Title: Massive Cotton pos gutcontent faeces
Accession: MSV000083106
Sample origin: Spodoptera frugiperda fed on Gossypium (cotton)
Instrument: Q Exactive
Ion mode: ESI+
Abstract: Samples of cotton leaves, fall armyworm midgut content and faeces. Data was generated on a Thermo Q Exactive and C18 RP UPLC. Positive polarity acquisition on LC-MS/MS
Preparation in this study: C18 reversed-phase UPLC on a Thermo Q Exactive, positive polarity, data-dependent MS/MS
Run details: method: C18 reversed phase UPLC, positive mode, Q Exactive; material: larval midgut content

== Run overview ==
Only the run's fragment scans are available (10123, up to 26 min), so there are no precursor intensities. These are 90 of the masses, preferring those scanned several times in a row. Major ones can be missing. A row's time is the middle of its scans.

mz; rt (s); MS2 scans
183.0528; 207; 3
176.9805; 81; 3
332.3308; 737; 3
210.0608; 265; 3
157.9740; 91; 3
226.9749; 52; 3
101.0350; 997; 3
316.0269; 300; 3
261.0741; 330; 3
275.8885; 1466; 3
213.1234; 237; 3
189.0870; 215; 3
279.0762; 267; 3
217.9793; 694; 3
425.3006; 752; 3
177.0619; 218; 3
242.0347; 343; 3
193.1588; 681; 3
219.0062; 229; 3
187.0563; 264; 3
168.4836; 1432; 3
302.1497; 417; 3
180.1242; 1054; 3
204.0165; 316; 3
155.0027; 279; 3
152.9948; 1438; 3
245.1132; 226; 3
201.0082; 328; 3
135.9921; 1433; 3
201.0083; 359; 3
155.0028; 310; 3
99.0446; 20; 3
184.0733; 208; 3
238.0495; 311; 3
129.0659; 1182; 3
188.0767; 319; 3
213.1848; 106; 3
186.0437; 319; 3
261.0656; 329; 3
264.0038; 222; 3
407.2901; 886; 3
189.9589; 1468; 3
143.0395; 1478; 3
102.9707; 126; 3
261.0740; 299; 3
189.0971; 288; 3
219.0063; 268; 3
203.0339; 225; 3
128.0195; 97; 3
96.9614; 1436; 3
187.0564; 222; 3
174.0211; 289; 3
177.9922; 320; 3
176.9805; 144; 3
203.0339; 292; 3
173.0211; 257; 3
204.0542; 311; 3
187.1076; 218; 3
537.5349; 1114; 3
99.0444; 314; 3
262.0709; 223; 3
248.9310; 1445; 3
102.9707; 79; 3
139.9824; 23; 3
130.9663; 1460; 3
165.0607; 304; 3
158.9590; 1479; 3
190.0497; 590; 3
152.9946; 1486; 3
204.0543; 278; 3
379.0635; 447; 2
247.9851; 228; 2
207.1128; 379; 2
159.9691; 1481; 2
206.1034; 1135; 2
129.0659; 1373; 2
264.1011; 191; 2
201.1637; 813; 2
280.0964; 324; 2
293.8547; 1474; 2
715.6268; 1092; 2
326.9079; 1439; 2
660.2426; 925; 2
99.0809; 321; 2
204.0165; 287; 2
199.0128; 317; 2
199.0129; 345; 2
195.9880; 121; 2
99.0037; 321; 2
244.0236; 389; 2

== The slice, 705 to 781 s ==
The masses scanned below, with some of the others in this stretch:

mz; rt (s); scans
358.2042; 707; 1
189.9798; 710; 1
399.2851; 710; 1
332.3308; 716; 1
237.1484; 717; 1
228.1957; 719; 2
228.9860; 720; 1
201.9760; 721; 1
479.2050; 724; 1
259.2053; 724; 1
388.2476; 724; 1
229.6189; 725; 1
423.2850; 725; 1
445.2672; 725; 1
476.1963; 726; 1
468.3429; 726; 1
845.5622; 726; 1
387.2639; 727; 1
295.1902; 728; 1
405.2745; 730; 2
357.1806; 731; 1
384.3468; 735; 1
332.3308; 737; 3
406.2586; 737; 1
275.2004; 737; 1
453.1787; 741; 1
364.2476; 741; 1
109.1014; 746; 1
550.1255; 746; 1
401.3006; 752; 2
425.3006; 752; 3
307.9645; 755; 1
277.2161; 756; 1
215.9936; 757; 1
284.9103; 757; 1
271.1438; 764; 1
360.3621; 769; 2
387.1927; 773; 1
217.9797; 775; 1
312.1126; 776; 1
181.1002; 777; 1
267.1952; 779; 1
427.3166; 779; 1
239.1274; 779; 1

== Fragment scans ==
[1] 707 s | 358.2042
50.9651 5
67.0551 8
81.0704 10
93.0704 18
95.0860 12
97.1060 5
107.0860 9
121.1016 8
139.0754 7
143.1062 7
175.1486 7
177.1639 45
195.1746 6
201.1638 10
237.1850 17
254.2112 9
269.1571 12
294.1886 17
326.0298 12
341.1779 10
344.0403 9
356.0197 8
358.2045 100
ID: Ion formula probably C18H32NO4S+.
Fragment ions:
- 67.0551 C5H7+
- 81.0704 C6H9+
- 93.0704 C7H9+
- 95.0860 C7H11+
- 107.0860 C8H11+
- 121.1016 C9H13+
- 139.0754 C8H11O2+
- 143.1062 C8H15O2+
- 175.1486 C13H19+ loss of C5H13NO4S
- 177.1639 C13H21+ loss of C5H11NO4S
- 195.1746 C13H23O+ loss of C5H9NO3S
- 201.1638 C15H21+
- 237.1850 C15H25O2+ loss of C3H7NO2S
- 269.1571 C15H25O2S+ loss of C3H7NO2
- 294.1886 C17H28NOS+ loss of CH2O2 + H2O
- 341.1779 C18H29O4S+ loss of NH3
- 358.2045 C18H32NO4S+ precursor

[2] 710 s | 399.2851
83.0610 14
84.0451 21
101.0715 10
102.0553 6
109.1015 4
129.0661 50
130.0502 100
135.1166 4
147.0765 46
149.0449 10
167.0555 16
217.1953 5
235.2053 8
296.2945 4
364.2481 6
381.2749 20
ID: Likely formula C21H38N2O5 ([M+H]+, ion C21H39N2O5+). Class: Carboxylic acids and derivatives.
Fragment ions:
- 83.0610 C4H7N2+
- 84.0451 C4H6NO+
- 101.0715 C4H9N2O+
- 102.0553 C4H8NO2+
- 109.1015 C8H13+
- 129.0661 C5H9N2O2+
- 130.0502 C5H8NO3+
- 135.1166 C10H15+
- 147.0765 C5H11N2O3+
- 149.0449 C5H9O5+
- 217.1953 C16H25+ loss of C5H14N2O5
- 364.2481 C21H34NO4+ loss of H2O + NH3
- 381.2749 C21H37N2O4+ loss of H2O

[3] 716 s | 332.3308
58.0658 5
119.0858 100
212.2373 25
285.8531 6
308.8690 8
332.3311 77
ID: Composition C23H42N+; not identified further.
Fragment ions:
- 58.0658 C3H8N+
- 119.0858 C9H11+
- 212.2373 C14H30N+ loss of C9H12
- 332.3311 C23H42N+ precursor

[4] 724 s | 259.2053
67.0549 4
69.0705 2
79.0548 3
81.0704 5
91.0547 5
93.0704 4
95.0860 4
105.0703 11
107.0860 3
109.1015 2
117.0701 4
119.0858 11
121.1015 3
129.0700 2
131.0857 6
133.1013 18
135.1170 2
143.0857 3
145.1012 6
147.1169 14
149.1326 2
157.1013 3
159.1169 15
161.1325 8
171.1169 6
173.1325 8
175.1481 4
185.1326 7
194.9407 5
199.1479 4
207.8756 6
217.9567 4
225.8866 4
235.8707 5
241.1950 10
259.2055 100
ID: Composition C18H27O+; not identified further.
Fragment ions:
- 67.0549 C5H7+ loss of C13H20O
- 69.0705 C5H9+ loss of C13H18O
- 79.0548 C6H7+ loss of C12H20O
- 81.0704 C6H9+ loss of C12H18O
- 91.0547 C7H7+ loss of C11H20O
- 93.0704 C7H9+ loss of C11H18O
- 95.0860 C7H11+ loss of C11H16O
- 105.0703 C8H9+ loss of C10H18O
- 107.0860 C8H11+ loss of C10H16O
- 109.1015 C8H13+ loss of C10H14O
- 117.0701 C9H9+ loss of C9H18O
- 119.0858 C9H11+ loss of C9H16O
- 121.1015 C9H13+ loss of C9H14O
- 129.0700 C10H9+ loss of C8H18O
- 131.0857 C10H11+ loss of C8H16O
- 133.1013 C10H13+ loss of C8H14O
- 135.1170 C10H15+ loss of C8H12O
- 143.0857 C11H11+ loss of C7H16O
- 145.1012 C11H13+ loss of C7H14O
- 147.1169 C11H15+ loss of C7H12O
- 149.1326 C11H17+ loss of C7H10O
- 157.1013 C12H13+ loss of C6H14O
- 159.1169 C12H15+ loss of C6H12O
- 161.1325 C12H17+ loss of C6H10O
- 171.1169 C13H15+ loss of C5H12O
- 173.1325 C13H17+ loss of C5H10O
- 175.1481 C13H19+ loss of C5H8O
- 185.1326 C14H17+ loss of C4H10O
- 199.1479 C15H19+ loss of C3H8O
- 241.1950 C18H25+ loss of H2O
- 259.2055 C18H27O+ precursor

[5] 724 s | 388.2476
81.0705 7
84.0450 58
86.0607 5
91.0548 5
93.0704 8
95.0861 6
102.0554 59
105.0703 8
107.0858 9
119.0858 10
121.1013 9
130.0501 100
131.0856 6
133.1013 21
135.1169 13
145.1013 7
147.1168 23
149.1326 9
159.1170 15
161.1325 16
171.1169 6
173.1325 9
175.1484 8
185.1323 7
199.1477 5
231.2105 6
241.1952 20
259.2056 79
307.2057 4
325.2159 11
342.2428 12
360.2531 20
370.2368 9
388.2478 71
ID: Composition C23H34NO4+; not identified further. Class: Carboxylic acids and derivatives.
Fragment ions:
- 81.0705 C6H9+
- 84.0450 C4H6NO+
- 86.0607 C4H8NO+
- 91.0548 C7H7+
- 93.0704 C7H9+
- 95.0861 C7H11+
- 102.0554 C4H8NO2+
- 105.0703 C8H9+
- 107.0858 C8H11+
- 119.0858 C9H11+
- 121.1013 C9H13+
- 130.0501 C5H8NO3+
- 131.0856 C10H11+
- 133.1013 C10H13+
- 135.1169 C10H15+
- 145.1013 C11H13+
- 147.1168 C11H15+
- 149.1326 C11H17+
- 159.1170 C12H15+
- 161.1325 C12H17+
- 171.1169 C13H15+
- 173.1325 C13H17+
- 175.1484 C13H19+
- 185.1323 C14H17+
- 241.1952 C18H25+ loss of C5H9NO4
- 259.2056 C18H27O+ loss of C5H7NO3
- 307.2057 C22H27O+
- 342.2428 C22H32NO2+ loss of CH2O2
- 360.2531 C22H34NO3+ loss of CO
- 388.2478 C23H34NO4+ precursor

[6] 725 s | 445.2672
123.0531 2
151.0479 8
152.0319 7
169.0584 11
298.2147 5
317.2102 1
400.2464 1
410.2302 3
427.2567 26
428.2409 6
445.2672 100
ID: Likely formula C23H38N2O5 ([M+Na]+, ion C23H38N2NaO5+). Class: Carboxylic acids and derivatives.
Fragment ions:
- 123.0531 C4H8N2NaO+
- 151.0479 C5H8N2NaO2+
- 152.0319 C5H7NNaO3+
- 169.0584 C5H10N2NaO3+
- 298.2147 C18H29NNaO+ loss of C5H9NO4
- 317.2102 C18H30NaO3+ loss of C5H8N2O2
- 400.2464 C22H35NNaO4+ loss of CH3NO
- 427.2567 C23H36N2NaO4+ loss of H2O
- 428.2409 C23H35NNaO5+ loss of NH3
- 445.2672 C23H38N2NaO5+ precursor

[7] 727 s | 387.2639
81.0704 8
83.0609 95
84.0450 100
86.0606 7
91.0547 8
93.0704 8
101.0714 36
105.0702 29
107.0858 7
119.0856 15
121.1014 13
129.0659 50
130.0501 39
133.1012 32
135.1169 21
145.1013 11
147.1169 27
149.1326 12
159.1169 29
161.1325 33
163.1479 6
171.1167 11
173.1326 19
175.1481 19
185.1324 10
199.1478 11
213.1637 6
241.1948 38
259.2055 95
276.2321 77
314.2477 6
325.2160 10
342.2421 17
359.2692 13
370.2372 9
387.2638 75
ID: Ion formula probably C23H35N2O3+.
Fragment ions:
- 81.0704 C6H9+
- 83.0609 C4H7N2+
- 84.0450 C4H6NO+
- 86.0606 C4H8NO+
- 91.0547 C7H7+
- 93.0704 C7H9+
- 101.0714 C4H9N2O+
- 105.0702 C8H9+
- 107.0858 C8H11+
- 119.0856 C9H11+
- 121.1014 C9H13+
- 129.0659 C5H9N2O2+
- 130.0501 C5H8NO3+
- 133.1012 C10H13+
- 135.1169 C10H15+
- 145.1013 C11H13+
- 147.1169 C11H15+
- 149.1326 C11H17+
- 159.1169 C12H15+
- 161.1325 C12H17+
- 163.1479 C12H19+
- 171.1167 C13H15+
- 173.1326 C13H17+
- 175.1481 C13H19+
- 185.1324 C14H17+
- 213.1637 C16H21+ loss of C7H14N2O3
- 259.2055 C18H27O+ loss of C5H8N2O2
- 276.2321 C18H30NO+ loss of C5H5NO2
- 314.2477 C21H32NO+ loss of C2H3NO2
- 325.2160 C22H29O2+ loss of CH6N2O
- 359.2692 C22H35N2O2+ loss of CO
- 387.2638 C23H35N2O3+ precursor

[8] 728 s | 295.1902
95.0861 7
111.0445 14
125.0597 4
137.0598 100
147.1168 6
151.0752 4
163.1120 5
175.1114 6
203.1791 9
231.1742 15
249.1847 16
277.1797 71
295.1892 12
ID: Likely formula C17H26O4 ([M+H]+, ion C17H27O4+).
Fragment ions:
- 95.0861 C7H11+
- 111.0445 C6H7O2+ loss of C11H20O2
- 125.0597 C7H9O2+ loss of C10H18O2
- 137.0598 C8H9O2+ loss of C9H18O2
- 147.1168 C11H15+ loss of C6H12O4
- 151.0752 C9H11O2+ loss of C8H16O2
- 163.1120 C11H15O+ loss of C6H12O3
- 175.1114 C12H15O+ loss of C5H12O3
- 231.1742 C16H23O+ loss of CH2O2 + H2O
- 277.1797 C17H25O3+ loss of H2O
- 295.1892 C17H27O4+ precursor

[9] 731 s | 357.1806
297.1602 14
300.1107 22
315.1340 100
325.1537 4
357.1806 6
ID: Level 4: C20H24N2O4 | [M+H]+.
Fragment ions:
- 297.1602 C18H21N2O2+ loss of C2H4O2
- 300.1107 C16H16N2O4+•
- 315.1340 C17H19N2O4+ loss of C3H6
- 357.1806 C20H25N2O4+ precursor

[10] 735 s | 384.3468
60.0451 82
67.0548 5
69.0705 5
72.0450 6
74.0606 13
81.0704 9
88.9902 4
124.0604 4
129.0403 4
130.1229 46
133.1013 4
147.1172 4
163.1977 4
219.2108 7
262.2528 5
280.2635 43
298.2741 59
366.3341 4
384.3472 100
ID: Composition C23H46NO3+; not identified further.
Fragment ions:
- 60.0451 C2H6NO+
- 67.0548 C5H7+
- 69.0705 C5H9+
- 72.0450 C3H6NO+
- 74.0606 C3H8NO+
- 81.0704 C6H9+
- 130.1229 C7H16NO+
- 133.1013 C10H13+
- 147.1172 C11H15+
- 280.2635 C18H34NO+ loss of C5H12O2
- 298.2741 C18H36NO2+ loss of C5H10O
- 384.3472 C23H46NO3+ precursor

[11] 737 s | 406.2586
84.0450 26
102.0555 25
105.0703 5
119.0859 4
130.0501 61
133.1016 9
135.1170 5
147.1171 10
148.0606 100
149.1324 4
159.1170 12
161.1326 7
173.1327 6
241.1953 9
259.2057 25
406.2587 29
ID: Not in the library, but it fragments like FA 16:3 amide of glutamic acid offset by +26.0157 = +C2H2. Likely C23H35NO5, observed as [M+H]+. Likely change: C2H2 more (two carbons and a double bond). The scaffold is a hypothesis.
Fragment ions:
- 84.0450 C4H6NO+
- 102.0555 C4H8NO2+
- 105.0703 C8H9+
- 119.0859 C9H11+
- 130.0501 C5H8NO3+
- 133.1016 C10H13+
- 135.1170 C10H15+
- 147.1171 C11H15+
- 148.0606 C5H10NO4+
- 149.1324 C11H17+
- 159.1170 C12H15+
- 161.1326 C12H17+
- 173.1327 C13H17+
- 241.1953 C18H25+ loss of C5H11NO5
- 259.2057 C18H27O+ loss of C5H9NO4
- 406.2587 C23H36NO5+ precursor

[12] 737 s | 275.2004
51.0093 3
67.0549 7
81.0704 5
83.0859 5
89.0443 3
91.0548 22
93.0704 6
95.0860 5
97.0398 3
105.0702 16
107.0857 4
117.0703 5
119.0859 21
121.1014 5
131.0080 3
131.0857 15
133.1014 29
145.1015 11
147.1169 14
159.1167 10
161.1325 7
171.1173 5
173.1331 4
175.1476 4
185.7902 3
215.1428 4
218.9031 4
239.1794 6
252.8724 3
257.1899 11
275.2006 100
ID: Composition C18H27O2+; not identified further.
Fragment ions:
- 67.0549 C5H7+
- 81.0704 C6H9+ loss of C12H18O2
- 83.0859 C6H11+ loss of C12H16O2
- 91.0548 C7H7+ loss of C11H20O2
- 93.0704 C7H9+ loss of C11H18O2
- 95.0860 C7H11+ loss of C11H16O2
- 105.0702 C8H9+ loss of C10H18O2
- 107.0857 C8H11+ loss of C10H16O2
- 117.0703 C9H9+ loss of C9H18O2
- 119.0859 C9H11+ loss of C9H16O2
- 121.1014 C9H13+ loss of C9H14O2
- 131.0857 C10H11+ loss of C8H16O2
- 133.1014 C10H13+ loss of C8H14O2
- 145.1015 C11H13+ loss of C7H14O2
- 147.1169 C11H15+ loss of C7H12O2
- 159.1167 C12H15+ loss of C6H12O2
- 161.1325 C12H17+ loss of C6H10O2
- 171.1173 C13H15+ loss of C5H12O2
- 173.1331 C13H17+ loss of C5H10O2
- 215.1428 C15H19O+ loss of C3H8O
- 239.1794 C18H23+ loss of 2 H2O
- 257.1899 C18H25O+ loss of H2O
- 275.2006 C18H27O2+ precursor

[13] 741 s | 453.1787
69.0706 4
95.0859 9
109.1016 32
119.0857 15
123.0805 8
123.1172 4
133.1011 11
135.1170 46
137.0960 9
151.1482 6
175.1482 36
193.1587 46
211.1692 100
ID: Likely formula C19H32O10S ([M+H]+, ion C19H33O10S+).
Fragment ions:
- 69.0706 C5H9+
- 95.0859 C7H11+
- 109.1016 C8H13+
- 119.0857 C9H11+
- 123.0805 C8H11O+
- 123.1172 C9H15+
- 133.1011 C10H13+
- 135.1170 C10H15+
- 137.0960 C9H13O+
- 151.1482 C11H19+
- 175.1482 C13H19+
- 193.1587 C13H21O+
- 211.1692 C13H23O2+
Ranked candidates for C19H32O10S [M+H]+:
- CC1=CC(=O)CC(C)(C)C1CCC(C)OC1OC(COS(=O)(=O)O)C(O)C(O)C1O: 0.11
- CC1=CC(=O)CC(C)(C)C1CCC(C)OC1OC(CO)C(O)C(OS(=O)(=O)O)C1O (in silico): 0.07
- other: 0.82

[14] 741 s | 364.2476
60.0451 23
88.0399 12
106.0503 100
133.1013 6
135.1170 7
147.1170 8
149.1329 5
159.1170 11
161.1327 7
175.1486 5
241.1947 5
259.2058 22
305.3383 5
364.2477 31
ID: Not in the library, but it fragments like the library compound (CCCCCCCCCCCC(=O)NC(CO)C(=O)O) offset by +76.0313 = +C6H4. That gives C21H33NO4 ([M+H]+). The scaffold is a hypothesis.
Fragment ions:
- 60.0451 C2H6NO+
- 88.0399 C3H6NO2+
- 106.0503 C3H8NO3+
- 133.1013 C10H13+
- 135.1170 C10H15+
- 147.1170 C11H15+
- 159.1170 C12H15+
- 161.1327 C12H17+
- 259.2058 C18H27O+ loss of C3H7NO3
- 364.2477 C21H34NO4+ precursor

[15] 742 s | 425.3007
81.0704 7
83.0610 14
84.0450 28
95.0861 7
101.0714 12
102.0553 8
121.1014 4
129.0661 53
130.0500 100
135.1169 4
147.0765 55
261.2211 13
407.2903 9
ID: Likely formula C23H40N2O5 ([M+H]+, ion C23H41N2O5+).
Fragment ions:
- 81.0704 C6H9+
- 83.0610 C4H7N2+
- 84.0450 C4H6NO+
- 95.0861 C7H11+
- 101.0714 C4H9N2O+
- 102.0553 C4H8NO2+
- 121.1014 C9H13+
- 129.0661 C5H9N2O2+
- 130.0500 C5H8NO3+
- 135.1169 C10H15+
- 147.0765 C5H11N2O3+
- 261.2211 C18H29O+ loss of C5H12N2O4
- 407.2903 C23H39N2O4+ loss of H2O

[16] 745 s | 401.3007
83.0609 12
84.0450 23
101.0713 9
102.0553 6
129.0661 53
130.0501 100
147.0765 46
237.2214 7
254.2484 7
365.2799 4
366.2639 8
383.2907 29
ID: Likely formula C21H40N2O5 ([M+H]+, ion C21H41N2O5+).
Fragment ions:
- 83.0609 C4H7N2+
- 84.0450 C4H6NO+
- 101.0713 C4H9N2O+
- 102.0553 C4H8NO2+
- 129.0661 C5H9N2O2+
- 130.0501 C5H8NO3+
- 147.0765 C5H11N2O3+
- 237.2214 C16H29O+ loss of C5H12N2O4
- 254.2484 C16H32NO+ loss of C5H9NO4
- 365.2799 C21H37N2O3+ loss of 2 H2O
- 366.2639 C21H36NO4+ loss of H2O + NH3
- 383.2907 C21H39N2O4+ loss of H2O
Ranked candidates for C21H40N2O5 [M+H]+:
- CCCCCCCCC(O)CCCCCCC(=O)NC(CCC(N)=O)C(=O)O (in silico): 0.09
- 3-hydroxyhexadecanoyl glutamine, CCCCCCCCCCCCCC(O)CC(=O)NC(CCC(N)=O)C(=O)O (in silico): 0.07
- NC(=O)CCC(NC(=O)CCCCCCCCCCCCCCCO)C(=O)O (in silico): 0.05
- other: 0.79

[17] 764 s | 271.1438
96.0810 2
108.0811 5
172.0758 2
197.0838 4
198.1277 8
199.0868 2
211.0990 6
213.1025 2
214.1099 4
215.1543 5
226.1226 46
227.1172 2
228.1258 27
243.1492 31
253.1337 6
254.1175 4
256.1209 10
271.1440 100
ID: Likely formula C16H18N2O2 ([M+H]+, ion C16H19N2O2+).
Fragment ions:
- 96.0810 C6H10N+ loss of C10H9NO2
- 108.0811 C7H10N+ loss of C9H9NO2
- 172.0758 C11H10NO+ loss of C5H9NO
- 198.1277 C14H16N+ loss of C2H3NO2
- 199.0868 C12H11N2O+ loss of C4H8O
- 211.0990 C14H13NO+•
- 213.1025 C13H13N2O+ loss of C3H6O
- 215.1543 C14H19N2+ loss of C2O2
- 226.1226 C15H16NO+ loss of CH3NO
- 228.1258 C14H16N2O+•
- 243.1492 C15H19N2O+ loss of CO
- 253.1337 C16H17N2O+ loss of H2O
- 254.1175 C16H16NO2+ loss of NH3
- 256.1209 C15H16N2O2+•
- 271.1440 C16H19N2O2+ precursor

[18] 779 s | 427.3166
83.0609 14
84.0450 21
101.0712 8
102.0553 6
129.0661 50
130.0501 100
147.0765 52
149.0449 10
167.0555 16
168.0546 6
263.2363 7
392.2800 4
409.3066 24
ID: Likely formula C23H42N2O5 ([M+H]+, ion C23H43N2O5+).
Fragment ions:
- 83.0609 C4H7N2+
- 84.0450 C4H6NO+
- 101.0712 C4H9N2O+
- 102.0553 C4H8NO2+
- 129.0661 C5H9N2O2+
- 130.0501 C5H8NO3+
- 147.0765 C5H11N2O3+
- 149.0449 C5H9O5+
- 392.2800 C23H38NO4+ loss of H2O + NH3
- 409.3066 C23H41N2O4+ loss of H2O

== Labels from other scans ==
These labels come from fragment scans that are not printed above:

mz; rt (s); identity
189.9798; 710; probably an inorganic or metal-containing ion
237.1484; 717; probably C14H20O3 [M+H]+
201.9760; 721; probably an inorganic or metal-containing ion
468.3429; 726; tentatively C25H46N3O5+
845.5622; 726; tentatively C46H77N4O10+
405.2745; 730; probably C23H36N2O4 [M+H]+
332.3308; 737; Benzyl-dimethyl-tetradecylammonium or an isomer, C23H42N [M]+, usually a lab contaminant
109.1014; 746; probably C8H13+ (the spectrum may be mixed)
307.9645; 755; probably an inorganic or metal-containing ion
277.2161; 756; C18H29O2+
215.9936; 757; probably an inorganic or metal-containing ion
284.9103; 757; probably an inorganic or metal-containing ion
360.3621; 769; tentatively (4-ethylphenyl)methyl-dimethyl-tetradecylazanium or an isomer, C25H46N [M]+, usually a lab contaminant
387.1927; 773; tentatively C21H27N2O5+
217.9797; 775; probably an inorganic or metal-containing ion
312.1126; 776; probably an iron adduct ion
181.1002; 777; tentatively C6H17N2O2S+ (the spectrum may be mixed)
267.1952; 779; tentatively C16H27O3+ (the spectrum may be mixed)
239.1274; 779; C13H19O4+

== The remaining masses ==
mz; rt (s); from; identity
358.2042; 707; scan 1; tentatively C18H32NO4S+
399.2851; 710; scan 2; probably C21H38N2O5 [M+H]+
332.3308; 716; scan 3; C23H42N+
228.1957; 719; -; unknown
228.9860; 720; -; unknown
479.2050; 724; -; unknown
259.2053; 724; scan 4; C18H27O+
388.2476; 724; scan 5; C23H34NO4+
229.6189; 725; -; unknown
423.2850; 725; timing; probably [M+H]+ of the molecule that gives 445.2672 (C23H38N2O5)
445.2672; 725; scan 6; probably C23H38N2O5 [M+Na]+
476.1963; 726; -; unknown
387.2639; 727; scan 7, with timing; probably [M+H-H2O]+ of the molecule that gives 405.2745 (C23H36N2O4)
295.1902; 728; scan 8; probably C17H26O4 [M+H]+
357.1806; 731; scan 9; probably C20H24N2O4 [M+H]+
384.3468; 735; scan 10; C23H46NO3+
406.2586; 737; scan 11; probably C23H35NO5 [M+H]+
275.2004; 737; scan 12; C18H27O2+
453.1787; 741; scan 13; probably C19H32O10S [M+H]+
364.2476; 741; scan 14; probably C21H33NO4 [M+H]+
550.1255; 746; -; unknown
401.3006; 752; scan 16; probably C21H40N2O5 [M+H]+
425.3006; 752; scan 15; probably C23H40N2O5 [M+H]+
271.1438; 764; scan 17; probably C16H18N2O2 [M+H]+
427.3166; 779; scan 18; probably C23H42N2O5 [M+H]+

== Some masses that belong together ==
- At 725 s, 2 masses probably come from one molecule, C23H38N2O5: 445.2672 [M+Na]+ and 423.2850 [M+H]+.
- At 730 s, 2 masses probably come from one molecule, C23H36N2O4: 405.2745 [M+H]+ and 387.2639 [M+H-H2O]+.